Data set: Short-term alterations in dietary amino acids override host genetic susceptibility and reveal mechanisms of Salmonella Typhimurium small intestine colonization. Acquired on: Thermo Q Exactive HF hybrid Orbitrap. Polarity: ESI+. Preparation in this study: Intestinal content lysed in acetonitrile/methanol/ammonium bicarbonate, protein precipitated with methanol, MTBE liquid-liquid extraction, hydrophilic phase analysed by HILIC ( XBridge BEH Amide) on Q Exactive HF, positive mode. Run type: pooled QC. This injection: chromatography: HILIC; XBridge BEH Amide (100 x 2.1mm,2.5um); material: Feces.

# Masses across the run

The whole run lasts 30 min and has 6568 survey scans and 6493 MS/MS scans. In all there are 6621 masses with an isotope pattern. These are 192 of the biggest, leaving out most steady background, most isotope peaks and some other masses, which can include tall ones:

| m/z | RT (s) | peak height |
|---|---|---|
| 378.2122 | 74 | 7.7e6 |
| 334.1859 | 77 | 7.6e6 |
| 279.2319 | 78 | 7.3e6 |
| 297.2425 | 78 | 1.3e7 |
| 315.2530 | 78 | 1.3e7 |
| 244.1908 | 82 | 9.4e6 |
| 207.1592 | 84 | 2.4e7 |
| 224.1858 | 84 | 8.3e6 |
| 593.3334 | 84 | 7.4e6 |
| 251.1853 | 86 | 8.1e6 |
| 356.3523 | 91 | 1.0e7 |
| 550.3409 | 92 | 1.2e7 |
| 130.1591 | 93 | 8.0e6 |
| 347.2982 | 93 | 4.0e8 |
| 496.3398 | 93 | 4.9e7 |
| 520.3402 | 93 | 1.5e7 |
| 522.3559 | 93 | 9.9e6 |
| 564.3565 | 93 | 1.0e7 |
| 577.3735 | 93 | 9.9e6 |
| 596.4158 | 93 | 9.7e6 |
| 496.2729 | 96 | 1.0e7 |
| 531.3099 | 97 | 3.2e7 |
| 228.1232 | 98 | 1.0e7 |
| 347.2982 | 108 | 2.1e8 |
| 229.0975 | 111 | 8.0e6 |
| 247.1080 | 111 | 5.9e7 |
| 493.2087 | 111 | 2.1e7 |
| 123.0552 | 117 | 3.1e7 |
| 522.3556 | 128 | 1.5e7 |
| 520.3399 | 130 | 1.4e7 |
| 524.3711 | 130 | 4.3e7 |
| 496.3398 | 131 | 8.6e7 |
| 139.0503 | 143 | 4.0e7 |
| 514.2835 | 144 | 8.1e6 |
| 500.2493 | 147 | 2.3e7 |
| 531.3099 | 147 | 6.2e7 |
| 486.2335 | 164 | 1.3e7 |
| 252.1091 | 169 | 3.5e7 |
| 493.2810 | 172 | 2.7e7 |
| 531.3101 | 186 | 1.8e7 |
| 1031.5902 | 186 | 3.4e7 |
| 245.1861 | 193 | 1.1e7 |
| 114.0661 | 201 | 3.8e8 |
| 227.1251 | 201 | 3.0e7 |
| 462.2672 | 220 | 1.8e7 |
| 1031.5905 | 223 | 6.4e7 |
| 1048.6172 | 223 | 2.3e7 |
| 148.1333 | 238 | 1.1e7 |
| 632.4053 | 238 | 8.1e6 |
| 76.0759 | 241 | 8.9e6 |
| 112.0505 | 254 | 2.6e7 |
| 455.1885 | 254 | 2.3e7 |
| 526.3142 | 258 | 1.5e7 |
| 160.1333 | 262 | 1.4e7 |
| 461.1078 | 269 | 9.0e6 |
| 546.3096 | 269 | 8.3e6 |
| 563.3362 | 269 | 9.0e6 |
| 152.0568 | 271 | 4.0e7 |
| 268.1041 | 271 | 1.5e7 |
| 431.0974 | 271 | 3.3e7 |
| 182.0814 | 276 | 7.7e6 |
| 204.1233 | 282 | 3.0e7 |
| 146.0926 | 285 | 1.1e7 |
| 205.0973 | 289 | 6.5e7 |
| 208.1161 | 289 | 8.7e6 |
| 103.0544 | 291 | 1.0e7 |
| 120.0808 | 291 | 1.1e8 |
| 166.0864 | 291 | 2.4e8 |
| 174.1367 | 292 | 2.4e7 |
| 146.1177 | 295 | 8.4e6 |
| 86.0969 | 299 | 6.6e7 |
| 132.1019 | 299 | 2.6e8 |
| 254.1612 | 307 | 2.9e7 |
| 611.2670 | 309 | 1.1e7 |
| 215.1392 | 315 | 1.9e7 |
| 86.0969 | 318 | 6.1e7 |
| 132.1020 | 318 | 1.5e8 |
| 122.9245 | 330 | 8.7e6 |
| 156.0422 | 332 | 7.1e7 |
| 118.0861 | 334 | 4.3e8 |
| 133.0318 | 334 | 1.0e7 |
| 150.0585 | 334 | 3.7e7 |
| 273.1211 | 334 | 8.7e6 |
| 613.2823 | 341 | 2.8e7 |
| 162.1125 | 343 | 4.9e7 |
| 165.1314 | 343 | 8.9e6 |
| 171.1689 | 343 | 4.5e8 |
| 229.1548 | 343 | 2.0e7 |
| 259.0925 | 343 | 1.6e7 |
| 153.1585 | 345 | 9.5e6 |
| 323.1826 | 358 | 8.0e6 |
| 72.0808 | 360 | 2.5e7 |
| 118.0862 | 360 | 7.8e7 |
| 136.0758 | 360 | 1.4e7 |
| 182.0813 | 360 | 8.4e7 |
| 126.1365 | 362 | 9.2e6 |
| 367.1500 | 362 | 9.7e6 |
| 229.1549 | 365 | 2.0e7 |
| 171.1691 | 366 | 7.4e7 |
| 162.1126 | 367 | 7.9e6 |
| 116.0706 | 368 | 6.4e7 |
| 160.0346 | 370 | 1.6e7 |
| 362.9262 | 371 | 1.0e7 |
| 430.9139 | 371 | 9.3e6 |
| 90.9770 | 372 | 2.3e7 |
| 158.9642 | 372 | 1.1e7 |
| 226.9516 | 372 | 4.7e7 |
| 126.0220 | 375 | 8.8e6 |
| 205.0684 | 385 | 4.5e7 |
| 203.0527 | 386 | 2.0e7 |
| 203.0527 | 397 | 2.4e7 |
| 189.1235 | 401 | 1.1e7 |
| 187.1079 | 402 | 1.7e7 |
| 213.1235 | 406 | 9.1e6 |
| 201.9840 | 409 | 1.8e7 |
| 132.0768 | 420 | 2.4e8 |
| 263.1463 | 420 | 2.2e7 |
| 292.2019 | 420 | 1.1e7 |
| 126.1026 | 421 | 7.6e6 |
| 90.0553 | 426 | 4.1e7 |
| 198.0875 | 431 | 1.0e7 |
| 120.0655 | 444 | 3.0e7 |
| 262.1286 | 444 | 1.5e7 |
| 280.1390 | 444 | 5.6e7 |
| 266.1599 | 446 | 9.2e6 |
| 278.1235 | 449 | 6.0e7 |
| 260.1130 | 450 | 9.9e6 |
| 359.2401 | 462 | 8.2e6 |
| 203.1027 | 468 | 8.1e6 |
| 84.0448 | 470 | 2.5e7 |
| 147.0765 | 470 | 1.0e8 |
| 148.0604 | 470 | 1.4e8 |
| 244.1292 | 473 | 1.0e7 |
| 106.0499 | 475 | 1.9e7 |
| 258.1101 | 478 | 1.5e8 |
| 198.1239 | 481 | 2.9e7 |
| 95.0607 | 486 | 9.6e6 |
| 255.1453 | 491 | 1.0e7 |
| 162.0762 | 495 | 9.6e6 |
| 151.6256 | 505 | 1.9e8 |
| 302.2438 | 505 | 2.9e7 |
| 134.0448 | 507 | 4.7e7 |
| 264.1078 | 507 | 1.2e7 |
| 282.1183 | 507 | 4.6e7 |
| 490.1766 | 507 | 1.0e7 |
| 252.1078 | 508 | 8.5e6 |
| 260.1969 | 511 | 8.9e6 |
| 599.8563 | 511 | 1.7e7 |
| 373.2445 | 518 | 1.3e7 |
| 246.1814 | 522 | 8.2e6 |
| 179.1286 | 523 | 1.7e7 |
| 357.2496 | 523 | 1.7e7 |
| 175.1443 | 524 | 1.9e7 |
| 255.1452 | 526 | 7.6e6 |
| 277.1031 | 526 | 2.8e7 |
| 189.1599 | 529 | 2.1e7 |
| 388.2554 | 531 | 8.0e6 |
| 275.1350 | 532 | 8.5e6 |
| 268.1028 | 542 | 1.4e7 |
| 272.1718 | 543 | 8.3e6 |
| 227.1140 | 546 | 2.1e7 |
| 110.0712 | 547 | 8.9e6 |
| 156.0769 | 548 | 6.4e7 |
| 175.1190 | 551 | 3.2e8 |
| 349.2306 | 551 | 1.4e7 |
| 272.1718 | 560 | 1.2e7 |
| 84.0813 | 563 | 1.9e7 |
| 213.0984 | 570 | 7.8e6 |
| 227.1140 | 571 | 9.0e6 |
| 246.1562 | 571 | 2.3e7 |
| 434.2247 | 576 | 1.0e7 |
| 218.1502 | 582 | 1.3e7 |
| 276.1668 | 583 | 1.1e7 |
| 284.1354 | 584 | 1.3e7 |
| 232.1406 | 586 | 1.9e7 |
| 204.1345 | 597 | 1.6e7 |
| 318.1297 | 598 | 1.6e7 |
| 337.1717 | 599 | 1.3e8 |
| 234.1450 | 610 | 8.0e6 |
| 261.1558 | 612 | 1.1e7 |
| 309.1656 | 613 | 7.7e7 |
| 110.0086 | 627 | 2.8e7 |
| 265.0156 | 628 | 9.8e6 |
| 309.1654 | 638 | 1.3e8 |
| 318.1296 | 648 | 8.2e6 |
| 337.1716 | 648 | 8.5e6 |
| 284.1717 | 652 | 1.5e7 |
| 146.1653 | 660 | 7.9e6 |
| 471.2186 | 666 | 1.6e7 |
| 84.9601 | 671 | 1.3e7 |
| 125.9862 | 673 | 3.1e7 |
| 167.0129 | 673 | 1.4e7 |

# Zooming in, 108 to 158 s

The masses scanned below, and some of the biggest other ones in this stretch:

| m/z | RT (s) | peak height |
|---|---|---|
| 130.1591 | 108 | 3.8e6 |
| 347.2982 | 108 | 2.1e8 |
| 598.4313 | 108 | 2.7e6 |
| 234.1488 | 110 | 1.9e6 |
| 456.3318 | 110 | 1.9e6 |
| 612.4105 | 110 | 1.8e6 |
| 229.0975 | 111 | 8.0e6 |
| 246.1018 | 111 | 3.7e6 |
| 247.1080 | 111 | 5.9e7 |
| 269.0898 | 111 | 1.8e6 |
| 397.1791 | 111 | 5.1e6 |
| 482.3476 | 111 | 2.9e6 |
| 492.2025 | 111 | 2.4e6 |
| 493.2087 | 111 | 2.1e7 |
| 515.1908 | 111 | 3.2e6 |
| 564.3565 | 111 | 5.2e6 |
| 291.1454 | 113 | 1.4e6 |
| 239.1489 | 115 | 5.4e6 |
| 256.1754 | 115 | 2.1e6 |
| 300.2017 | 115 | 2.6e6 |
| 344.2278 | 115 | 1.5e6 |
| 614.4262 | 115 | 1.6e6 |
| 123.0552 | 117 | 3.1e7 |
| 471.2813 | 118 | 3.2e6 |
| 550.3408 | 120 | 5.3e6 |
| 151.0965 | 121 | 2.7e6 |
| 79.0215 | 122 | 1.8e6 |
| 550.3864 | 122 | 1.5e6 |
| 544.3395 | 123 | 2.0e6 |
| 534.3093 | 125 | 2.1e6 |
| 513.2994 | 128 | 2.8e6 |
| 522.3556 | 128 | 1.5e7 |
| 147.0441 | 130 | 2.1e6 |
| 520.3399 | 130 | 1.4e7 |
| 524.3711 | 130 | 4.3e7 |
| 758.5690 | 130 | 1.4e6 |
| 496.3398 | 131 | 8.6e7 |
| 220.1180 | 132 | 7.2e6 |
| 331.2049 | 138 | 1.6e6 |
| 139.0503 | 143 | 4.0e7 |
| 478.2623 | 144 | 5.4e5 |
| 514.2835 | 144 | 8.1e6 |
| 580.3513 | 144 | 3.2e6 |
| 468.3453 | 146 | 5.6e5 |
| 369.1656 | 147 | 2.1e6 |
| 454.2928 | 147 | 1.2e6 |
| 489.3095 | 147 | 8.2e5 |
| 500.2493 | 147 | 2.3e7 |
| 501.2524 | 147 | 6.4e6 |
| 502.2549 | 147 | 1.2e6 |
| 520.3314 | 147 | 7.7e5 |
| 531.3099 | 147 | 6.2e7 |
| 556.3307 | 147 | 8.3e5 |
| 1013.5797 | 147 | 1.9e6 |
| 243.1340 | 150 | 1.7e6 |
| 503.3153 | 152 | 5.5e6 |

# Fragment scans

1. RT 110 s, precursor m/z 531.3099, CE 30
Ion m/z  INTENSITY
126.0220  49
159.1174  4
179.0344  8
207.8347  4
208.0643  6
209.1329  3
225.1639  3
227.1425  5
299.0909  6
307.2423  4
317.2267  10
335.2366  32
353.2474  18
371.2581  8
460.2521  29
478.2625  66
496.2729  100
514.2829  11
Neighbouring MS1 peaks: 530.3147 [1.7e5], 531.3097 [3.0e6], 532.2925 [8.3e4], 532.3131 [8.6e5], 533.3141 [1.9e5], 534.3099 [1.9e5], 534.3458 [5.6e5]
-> Fragment formulas: 496.2729 C26H42NO6S+, 478.2625 C26H40NO5S+, 460.2521 C26H38NO4S+, 126.0220 C2H8NO3S+. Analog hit: a known compound | CC(CCC(=O)O)C1CCC2C3C(O)CC4CC(NCCS(=O)(=O)O)CCC4(C)C3CCC12C | [M+NH4]+ | delta +13.9793 | +O -H2. Ion C26H47N2O7S+, neutral C26H43NO7S. The formula is firmer than the structure.

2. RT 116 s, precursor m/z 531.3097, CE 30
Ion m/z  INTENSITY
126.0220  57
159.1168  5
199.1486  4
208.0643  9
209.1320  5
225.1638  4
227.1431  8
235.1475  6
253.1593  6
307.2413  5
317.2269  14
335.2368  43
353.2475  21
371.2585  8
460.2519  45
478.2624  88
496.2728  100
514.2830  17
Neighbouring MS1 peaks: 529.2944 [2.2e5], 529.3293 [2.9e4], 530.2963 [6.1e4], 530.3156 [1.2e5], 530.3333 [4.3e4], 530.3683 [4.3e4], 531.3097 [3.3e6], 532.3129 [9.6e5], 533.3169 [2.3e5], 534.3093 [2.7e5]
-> Assigned product ions: 496.2728 C26H42NO6S+, 478.2624 C26H40NO5S+, 460.2519 C26H38NO4S+, 126.0220 C2H8NO3S+. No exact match. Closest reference: a known compound, CC(CCC(=O)O)C1CCC2C3C(O)CC4CC(NCCS(=O)(=O)O)CCC4(C)C3CC(O)C12C ([M+NH4]+ 533.3255), shifted by -2.0157 (-H2). Formula C26H43NO7S, [M+NH4]+. Most simply two fewer hydrogens (one more ring or double bond), position undetermined. The formula is firmer than the structure.

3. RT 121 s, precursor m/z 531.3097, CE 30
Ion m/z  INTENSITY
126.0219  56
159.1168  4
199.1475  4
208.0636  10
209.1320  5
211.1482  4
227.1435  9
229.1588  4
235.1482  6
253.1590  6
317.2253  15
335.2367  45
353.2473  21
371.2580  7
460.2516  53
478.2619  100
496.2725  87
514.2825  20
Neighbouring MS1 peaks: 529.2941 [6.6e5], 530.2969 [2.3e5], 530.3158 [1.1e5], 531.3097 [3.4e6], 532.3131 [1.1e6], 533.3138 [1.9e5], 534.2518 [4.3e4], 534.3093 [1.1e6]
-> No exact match. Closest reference: a known compound, CC(CCC(=O)O)C1CCC2C3C(O)CC4CC(NCCS(=O)(=O)O)CCC4(C)C3CCC12C ([M+NH4]+ 517.3306), shifted by +13.9793 (+O -H2). Ion C26H47N2O7S+, neutral C26H43NO7S. The scaffold is a hypothesis.

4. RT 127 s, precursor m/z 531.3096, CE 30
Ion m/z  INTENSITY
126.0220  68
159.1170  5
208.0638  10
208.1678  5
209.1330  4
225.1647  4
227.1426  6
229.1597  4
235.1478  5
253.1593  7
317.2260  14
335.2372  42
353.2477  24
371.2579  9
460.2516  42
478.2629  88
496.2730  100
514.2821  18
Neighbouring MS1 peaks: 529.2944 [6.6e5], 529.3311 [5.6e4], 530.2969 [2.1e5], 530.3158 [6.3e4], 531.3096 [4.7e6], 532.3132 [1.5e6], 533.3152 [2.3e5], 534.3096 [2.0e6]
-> Peaks explained: 496.2730 C26H42NO6S+, 478.2629 C26H40NO5S+. Level 3: related to the [M+NH4]+ ion of a known compound, CC(CCC(=O)O)C1CCC2C3C(O)CC4CC(NCCS(=O)(=O)O)CCC4(C)C3CCC12C, with +O -H2 (+13.9793 Da). Likely C26H43NO7S, observed as [M+NH4]+. Likely change: CH2 oxidized to a carbonyl. The scaffold is a hypothesis.

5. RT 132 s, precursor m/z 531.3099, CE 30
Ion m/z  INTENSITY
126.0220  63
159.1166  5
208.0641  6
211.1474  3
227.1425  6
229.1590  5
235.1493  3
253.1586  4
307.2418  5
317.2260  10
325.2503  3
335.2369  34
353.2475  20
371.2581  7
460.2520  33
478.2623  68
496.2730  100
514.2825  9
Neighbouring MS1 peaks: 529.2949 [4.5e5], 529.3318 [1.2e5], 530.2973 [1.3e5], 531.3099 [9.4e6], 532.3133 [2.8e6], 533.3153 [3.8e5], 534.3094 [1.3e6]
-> Fragment formulas: 496.2730 C26H42NO6S+, 478.2623 C26H40NO5S+, 126.0220 C2H8NO3S+. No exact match. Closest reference: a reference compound, CC(CCC(=O)O)C1CCC2C3C(O)CC4CC(NCCS(=O)(=O)O)CCC4(C)C3CCC12C ([M+NH4]+ 517.3306), shifted by +13.9793 (+O -H2). Formula C26H43NO7S, [M+NH4]+. Reads as CH2 oxidized to a carbonyl. The scaffold is a hypothesis.

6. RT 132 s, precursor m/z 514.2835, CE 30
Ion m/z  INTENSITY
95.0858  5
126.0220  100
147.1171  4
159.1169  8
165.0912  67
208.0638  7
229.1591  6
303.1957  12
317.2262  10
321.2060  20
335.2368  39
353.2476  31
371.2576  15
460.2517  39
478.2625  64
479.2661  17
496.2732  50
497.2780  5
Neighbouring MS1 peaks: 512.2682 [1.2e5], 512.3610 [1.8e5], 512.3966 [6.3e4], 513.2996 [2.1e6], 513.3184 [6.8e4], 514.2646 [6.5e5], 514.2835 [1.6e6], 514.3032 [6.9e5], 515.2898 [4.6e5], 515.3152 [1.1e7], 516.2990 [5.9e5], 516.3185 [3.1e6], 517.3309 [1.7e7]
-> This mass peaks at the same time as that of scan 1, and together they fit one molecule, C26H43NO7S, as [M+NH4]+ there and [M+H]+ here. That would make the ion C26H44NO7S+.

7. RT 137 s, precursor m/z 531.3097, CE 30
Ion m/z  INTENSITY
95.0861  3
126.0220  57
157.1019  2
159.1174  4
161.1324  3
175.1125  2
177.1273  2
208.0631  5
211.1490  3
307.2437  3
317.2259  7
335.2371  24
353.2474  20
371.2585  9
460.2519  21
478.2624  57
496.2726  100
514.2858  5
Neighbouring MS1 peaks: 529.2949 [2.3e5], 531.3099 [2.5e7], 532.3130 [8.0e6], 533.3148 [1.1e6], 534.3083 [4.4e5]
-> Assigned ions: 496.2726 C26H42NO6S+, 126.0220 C2H8NO3S+. Level 3: related to the [M+NH4]+ ion of a known compound, CC(CCC(=O)O)C1CCC2C3C(O)CC4CC(NCCS(=O)(=O)O)CCC4(C)C3CCC12C, with +O -H2 (+13.9793 Da). So [M+NH4]+ of C26H43NO7S. Likely change: CH2 oxidized to a carbonyl. The formula is firmer than the structure.

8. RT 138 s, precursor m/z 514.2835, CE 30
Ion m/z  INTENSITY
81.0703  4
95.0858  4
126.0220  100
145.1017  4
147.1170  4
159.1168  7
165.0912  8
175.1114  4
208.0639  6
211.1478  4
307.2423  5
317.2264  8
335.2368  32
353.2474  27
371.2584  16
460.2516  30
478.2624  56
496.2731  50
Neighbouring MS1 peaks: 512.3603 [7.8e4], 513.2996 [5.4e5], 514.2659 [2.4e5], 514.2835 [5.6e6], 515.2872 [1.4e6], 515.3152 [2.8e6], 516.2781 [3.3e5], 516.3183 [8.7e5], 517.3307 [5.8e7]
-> This mass peaks at the same time as that of scan 1, and the two masses fit one molecule, C26H43NO7S, as [M+NH4]+ there and [M+H]+ here. The ion is then C26H44NO7S+.

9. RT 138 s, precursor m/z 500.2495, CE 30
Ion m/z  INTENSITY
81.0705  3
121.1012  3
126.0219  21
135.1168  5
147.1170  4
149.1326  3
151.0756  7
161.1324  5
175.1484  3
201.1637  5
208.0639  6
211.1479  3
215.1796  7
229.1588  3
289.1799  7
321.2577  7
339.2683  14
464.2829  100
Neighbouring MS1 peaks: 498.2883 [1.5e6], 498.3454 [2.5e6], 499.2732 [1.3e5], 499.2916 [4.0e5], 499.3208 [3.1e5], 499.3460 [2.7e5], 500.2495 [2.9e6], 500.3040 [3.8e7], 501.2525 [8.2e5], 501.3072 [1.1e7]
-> Ion formula C24H38NO10+; adduct and structure open. A better scan would help confirm this. Much of the strong signal is not assigned to this ion. The spectrum may be mixed.

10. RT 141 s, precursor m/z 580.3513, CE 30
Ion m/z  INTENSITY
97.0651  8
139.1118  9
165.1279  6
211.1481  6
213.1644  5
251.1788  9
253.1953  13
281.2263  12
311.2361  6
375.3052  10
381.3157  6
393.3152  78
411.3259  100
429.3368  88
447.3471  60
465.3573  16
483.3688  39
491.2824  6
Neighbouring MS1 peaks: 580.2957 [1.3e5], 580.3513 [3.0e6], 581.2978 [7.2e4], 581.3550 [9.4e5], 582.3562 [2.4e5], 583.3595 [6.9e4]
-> Ion formula C28H54NO9S+; adduct and structure open. A better scan would help confirm this.

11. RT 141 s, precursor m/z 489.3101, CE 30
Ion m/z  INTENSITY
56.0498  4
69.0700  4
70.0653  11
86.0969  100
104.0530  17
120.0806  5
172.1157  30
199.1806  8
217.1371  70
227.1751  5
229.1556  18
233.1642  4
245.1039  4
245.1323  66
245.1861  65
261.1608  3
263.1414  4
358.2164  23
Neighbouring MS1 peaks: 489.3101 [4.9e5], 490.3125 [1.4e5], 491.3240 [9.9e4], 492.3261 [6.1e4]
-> Small ions: 86.0969 C5H12N+, 70.0653 C4H8N+. Possible markers: 86.0969 (leucine or isoleucine immonium). No confident formula. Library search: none.

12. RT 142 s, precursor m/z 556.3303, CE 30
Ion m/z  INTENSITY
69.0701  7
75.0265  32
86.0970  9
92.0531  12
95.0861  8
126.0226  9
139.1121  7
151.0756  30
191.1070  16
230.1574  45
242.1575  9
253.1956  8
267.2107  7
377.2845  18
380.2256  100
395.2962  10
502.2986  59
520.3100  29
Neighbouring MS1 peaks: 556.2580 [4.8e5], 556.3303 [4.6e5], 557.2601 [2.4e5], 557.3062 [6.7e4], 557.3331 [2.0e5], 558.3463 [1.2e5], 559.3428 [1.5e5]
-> Losses from the precursor: 3 H2O to 502.2986. Fragment formulas: 502.2986 C29H44NO4S+, 380.2256 C21H34NO3S+. Likely formula C29H49NO7S ([M+H]+, ion C29H50NO7S+). (p = 0.83) Likely class: Steroids and steroid derivatives. The spectrum may be mixed.

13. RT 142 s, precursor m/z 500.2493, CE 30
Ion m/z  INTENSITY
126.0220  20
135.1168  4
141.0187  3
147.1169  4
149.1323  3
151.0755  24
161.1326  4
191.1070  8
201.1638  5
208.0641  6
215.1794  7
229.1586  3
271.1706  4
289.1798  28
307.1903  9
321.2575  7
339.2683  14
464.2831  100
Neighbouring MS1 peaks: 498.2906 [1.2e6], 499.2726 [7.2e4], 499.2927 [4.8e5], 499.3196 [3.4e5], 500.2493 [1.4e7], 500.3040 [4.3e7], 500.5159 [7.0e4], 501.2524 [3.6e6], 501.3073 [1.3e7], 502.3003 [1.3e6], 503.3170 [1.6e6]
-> Ion formula C24H38NO10+; adduct and structure open. A better scan would help confirm this. Much of the strong signal is not assigned to this ion. The spectrum may be mixed.

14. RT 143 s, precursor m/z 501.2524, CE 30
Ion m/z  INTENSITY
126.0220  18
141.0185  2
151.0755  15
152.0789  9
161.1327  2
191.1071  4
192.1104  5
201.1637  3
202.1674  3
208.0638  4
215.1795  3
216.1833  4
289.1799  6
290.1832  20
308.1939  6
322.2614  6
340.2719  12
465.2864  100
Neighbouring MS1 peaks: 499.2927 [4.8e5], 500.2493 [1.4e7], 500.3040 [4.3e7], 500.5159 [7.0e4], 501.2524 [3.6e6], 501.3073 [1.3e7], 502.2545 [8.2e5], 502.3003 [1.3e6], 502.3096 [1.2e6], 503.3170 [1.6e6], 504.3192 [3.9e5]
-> Ion formula C24H38NO10+; adduct and structure open. The selected precursor is its M+1 isotope peak. The spectrum may be mixed.

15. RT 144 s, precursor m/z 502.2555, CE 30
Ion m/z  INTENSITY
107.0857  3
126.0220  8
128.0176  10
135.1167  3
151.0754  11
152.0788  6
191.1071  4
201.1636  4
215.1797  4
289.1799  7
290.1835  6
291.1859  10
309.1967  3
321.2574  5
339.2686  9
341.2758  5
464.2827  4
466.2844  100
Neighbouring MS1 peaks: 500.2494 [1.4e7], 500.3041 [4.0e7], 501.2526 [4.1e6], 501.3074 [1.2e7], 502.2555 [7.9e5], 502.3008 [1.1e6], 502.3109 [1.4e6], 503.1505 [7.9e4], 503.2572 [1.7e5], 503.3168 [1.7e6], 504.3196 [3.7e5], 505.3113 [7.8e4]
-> Best ion formula, uncertain: C24H38NO10+. The selected precursor is its M+2 isotope peak. The spectrum may be mixed.

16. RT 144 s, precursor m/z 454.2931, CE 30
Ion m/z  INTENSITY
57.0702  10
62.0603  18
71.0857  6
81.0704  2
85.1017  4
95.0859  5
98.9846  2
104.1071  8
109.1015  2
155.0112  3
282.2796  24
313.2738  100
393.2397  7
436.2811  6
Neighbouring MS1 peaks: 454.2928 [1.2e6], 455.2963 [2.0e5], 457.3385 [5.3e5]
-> Peaks explained: 393.2397 C19H38O6P+, 313.2738 C19H37O3+, 282.2796 C18H36NO+, 71.0857 C5H11+, 62.0603 C2H8NO+, 57.0702 C4H9+. Fragments are those of a lysophosphatidylethanolamine. Mass fits LPE 16:0, C21H44NO7P, as [M+H]+.

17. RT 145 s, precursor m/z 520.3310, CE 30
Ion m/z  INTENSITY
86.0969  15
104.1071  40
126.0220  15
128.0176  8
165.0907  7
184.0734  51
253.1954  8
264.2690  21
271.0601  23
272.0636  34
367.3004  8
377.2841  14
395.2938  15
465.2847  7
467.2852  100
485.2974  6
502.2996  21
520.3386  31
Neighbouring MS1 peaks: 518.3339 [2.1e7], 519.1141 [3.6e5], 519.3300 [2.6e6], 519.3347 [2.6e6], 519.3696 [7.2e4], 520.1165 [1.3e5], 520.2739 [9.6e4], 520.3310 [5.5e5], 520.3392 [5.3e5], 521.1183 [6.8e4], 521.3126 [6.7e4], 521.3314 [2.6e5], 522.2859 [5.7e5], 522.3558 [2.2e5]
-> Small ions: 104.1071 C5H14NO+, 86.0969 C5H12N+. Possible markers: 104.1071 (choline). No confident formula. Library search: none. The spectrum may be mixed.

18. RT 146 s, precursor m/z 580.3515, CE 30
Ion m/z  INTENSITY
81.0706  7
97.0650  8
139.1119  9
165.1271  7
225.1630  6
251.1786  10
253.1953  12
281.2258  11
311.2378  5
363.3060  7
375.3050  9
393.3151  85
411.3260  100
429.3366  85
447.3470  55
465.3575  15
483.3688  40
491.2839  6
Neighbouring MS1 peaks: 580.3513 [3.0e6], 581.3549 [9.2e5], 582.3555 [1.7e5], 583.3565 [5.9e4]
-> Peaks explained: 483.3688 C28H51O6+, 363.3060 C27H39+, 281.2258 C21H29+, 253.1953 C19H25+, 139.1119 C9H15O+, 97.0650 C6H9O+. Likely formula C28H50O9S ([M+NH4]+, ion C28H54NO9S+).

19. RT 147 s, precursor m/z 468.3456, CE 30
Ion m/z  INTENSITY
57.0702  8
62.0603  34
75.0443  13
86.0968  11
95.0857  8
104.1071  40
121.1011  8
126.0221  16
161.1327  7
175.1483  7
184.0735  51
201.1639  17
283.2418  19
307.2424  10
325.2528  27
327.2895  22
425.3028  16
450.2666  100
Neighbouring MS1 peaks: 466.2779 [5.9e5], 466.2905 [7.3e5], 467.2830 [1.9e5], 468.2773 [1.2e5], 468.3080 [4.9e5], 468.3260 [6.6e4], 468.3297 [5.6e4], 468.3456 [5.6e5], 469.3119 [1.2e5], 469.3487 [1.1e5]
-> Small ions: 104.1071 C5H14NO+, 86.0968 C5H12N+, 75.0443 C3H7O2+, 62.0603 C2H8NO+, 57.0702 C4H9+. Possible markers: 104.1071 (choline). No confident formula. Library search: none. The spectrum may be mixed.

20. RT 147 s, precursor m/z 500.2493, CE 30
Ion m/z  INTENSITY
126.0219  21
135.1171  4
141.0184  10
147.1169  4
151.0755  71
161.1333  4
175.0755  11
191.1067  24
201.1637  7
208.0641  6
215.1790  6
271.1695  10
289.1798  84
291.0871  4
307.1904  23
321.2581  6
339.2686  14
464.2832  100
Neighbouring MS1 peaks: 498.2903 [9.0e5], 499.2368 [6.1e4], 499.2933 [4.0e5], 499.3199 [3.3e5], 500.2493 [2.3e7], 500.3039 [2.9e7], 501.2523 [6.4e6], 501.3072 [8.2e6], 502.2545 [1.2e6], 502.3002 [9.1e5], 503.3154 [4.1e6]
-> Assigned ions: 307.1904 C18H27O4+, 289.1798 C18H25O3+, 271.1695 C18H23O2+, 191.1067 C12H15O2+, 175.0755 C11H11O2+, 151.0755 C9H11O2+. Likely formula C24H34O10 ([M+NH4]+, ion C24H38NO10+). (p = 0.96) The spectrum may be mixed.

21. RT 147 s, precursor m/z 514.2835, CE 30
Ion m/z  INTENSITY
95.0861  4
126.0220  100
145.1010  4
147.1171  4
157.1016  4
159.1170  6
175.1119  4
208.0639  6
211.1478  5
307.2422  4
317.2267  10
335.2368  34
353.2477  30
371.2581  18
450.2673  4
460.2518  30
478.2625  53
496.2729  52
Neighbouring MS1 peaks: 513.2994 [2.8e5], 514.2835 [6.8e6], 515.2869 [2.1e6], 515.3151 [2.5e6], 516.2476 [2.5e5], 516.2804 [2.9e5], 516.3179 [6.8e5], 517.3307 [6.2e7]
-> This mass peaks at the same time as that of scan 1, and the two masses fit one molecule, C26H43NO7S, as [M+NH4]+ there and [M+H]+ here. That would make the ion C26H44NO7S+.

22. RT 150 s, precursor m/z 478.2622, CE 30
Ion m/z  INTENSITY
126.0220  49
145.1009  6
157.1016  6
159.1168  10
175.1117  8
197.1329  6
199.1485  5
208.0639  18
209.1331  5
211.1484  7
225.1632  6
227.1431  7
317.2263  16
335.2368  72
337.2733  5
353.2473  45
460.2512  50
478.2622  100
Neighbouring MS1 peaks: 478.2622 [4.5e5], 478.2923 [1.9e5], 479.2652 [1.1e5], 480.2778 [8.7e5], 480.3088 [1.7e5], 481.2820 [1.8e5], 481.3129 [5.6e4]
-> Assigned ions: 460.2512 C26H38NO4S+, 335.2368 C24H31O+. Ion formula C26H40NO5S+; adduct and structure open. (p = 1.00) Likely class: Steroids and steroid derivatives. Possibly formed in the source.

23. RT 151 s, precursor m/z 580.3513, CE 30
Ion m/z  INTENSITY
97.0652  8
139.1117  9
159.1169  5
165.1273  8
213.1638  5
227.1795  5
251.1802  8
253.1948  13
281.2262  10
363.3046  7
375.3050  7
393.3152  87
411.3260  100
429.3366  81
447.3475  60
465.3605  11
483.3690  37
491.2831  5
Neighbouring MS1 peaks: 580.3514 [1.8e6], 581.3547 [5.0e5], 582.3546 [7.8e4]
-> Assigned ions: 483.3690 C28H51O6+, 465.3605 C25H53O5S+, 253.1948 C19H25+. Likely formula C28H50O9S ([M+NH4]+, ion C28H54NO9S+).

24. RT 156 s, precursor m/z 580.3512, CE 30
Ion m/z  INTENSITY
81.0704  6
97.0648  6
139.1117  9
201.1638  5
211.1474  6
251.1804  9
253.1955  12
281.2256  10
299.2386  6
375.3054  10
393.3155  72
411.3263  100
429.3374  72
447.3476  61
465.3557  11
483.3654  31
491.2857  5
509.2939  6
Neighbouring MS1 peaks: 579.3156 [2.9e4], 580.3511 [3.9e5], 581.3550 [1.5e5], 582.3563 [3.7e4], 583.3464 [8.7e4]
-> Ion formula C28H54NO9S+; adduct and structure open. A better scan would help confirm this.

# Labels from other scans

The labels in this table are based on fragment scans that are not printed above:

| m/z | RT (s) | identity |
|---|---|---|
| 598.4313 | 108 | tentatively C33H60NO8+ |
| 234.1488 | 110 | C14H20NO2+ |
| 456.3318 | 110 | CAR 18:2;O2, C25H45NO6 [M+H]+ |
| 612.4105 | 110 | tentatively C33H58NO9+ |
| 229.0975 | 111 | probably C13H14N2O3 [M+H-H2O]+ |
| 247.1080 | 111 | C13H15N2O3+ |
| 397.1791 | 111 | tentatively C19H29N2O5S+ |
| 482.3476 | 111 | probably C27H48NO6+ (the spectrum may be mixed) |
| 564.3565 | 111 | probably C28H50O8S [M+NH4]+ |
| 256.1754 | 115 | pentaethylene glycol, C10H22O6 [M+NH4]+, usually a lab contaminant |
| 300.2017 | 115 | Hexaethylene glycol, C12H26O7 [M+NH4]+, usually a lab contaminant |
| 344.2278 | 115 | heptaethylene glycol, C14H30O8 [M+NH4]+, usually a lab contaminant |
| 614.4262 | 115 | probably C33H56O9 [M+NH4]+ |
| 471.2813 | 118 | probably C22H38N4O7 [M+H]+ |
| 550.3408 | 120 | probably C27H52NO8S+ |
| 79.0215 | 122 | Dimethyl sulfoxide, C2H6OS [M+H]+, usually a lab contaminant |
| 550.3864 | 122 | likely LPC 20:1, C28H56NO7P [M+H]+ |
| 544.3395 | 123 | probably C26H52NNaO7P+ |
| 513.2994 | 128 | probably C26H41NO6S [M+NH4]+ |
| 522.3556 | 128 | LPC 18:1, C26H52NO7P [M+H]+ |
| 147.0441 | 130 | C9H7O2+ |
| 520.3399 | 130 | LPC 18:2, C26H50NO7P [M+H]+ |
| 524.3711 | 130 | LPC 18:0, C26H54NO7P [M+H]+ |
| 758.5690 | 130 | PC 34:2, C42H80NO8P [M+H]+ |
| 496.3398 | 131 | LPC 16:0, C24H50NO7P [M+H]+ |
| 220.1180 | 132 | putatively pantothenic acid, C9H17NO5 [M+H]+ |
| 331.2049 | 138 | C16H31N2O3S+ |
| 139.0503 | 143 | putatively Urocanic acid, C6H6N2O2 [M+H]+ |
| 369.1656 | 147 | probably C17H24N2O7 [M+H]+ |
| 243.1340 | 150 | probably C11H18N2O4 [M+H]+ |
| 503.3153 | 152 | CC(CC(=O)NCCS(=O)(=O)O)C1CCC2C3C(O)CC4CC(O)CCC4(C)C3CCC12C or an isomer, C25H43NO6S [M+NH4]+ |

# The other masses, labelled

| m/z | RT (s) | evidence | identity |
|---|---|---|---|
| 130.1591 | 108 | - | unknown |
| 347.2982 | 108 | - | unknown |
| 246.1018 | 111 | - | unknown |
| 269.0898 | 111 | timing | probably [M+Na]+ of the molecule that gives 247.1080 (C13H14N2O3) |
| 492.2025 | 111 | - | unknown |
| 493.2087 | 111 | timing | probably [2M+H]+ of the molecule that gives 247.1080 (C13H14N2O3) |
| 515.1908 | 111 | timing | probably [2M+Na]+ of the molecule that gives 247.1080 (C13H14N2O3) |
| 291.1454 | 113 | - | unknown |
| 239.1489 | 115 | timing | probably [M+H]+ of the molecule that gives 256.1754 (pentaethylene glycol), usually a lab contaminant |
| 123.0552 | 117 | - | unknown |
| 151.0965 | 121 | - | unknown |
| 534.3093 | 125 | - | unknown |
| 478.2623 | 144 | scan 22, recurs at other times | C26H40NO5S+ (perhaps background, or a peak's tail) |
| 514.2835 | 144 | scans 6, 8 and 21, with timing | probably [M+H]+ of the molecule that gives 531.3099 (C26H43NO7S) |
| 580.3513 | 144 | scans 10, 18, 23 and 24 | probably C28H50O9S [M+NH4]+ |
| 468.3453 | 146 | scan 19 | unknown |
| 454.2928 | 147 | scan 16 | LPE 16:0, C21H44NO7P [M+H]+ |
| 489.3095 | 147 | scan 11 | unknown |
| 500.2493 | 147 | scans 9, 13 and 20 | probably C24H34O10 [M+NH4]+ (the spectrum may be mixed) |
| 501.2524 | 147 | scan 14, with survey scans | probably an isotope peak of 500.2493 |
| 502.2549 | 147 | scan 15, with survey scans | probably an isotope peak of 500.2493 |
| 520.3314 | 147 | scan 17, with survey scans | probably an isotope peak of 517.3307 |
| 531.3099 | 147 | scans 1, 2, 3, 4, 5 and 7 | probably C26H43NO7S [M+NH4]+ |
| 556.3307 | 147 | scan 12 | probably C29H49NO7S [M+H]+ (the spectrum may be mixed) |
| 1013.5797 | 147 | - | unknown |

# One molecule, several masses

- At 111 s, 4 masses probably come from one molecule, C13H14N2O3: 247.1080 [M+H]+, 269.0898 [M+Na]+, 493.2087 [2M+H]+ and 515.1908 [2M+Na]+.
- At 115 s, 2 masses probably come from one molecule, pentaethylene glycol (C10H22O6), usually a lab contaminant: 256.1754 [M+NH4]+ and 239.1489 [M+H]+.
- At 147 s, 2 masses probably come from one molecule, C26H43NO7S: 531.3099 [M+NH4]+ and 514.2835 [M+H]+.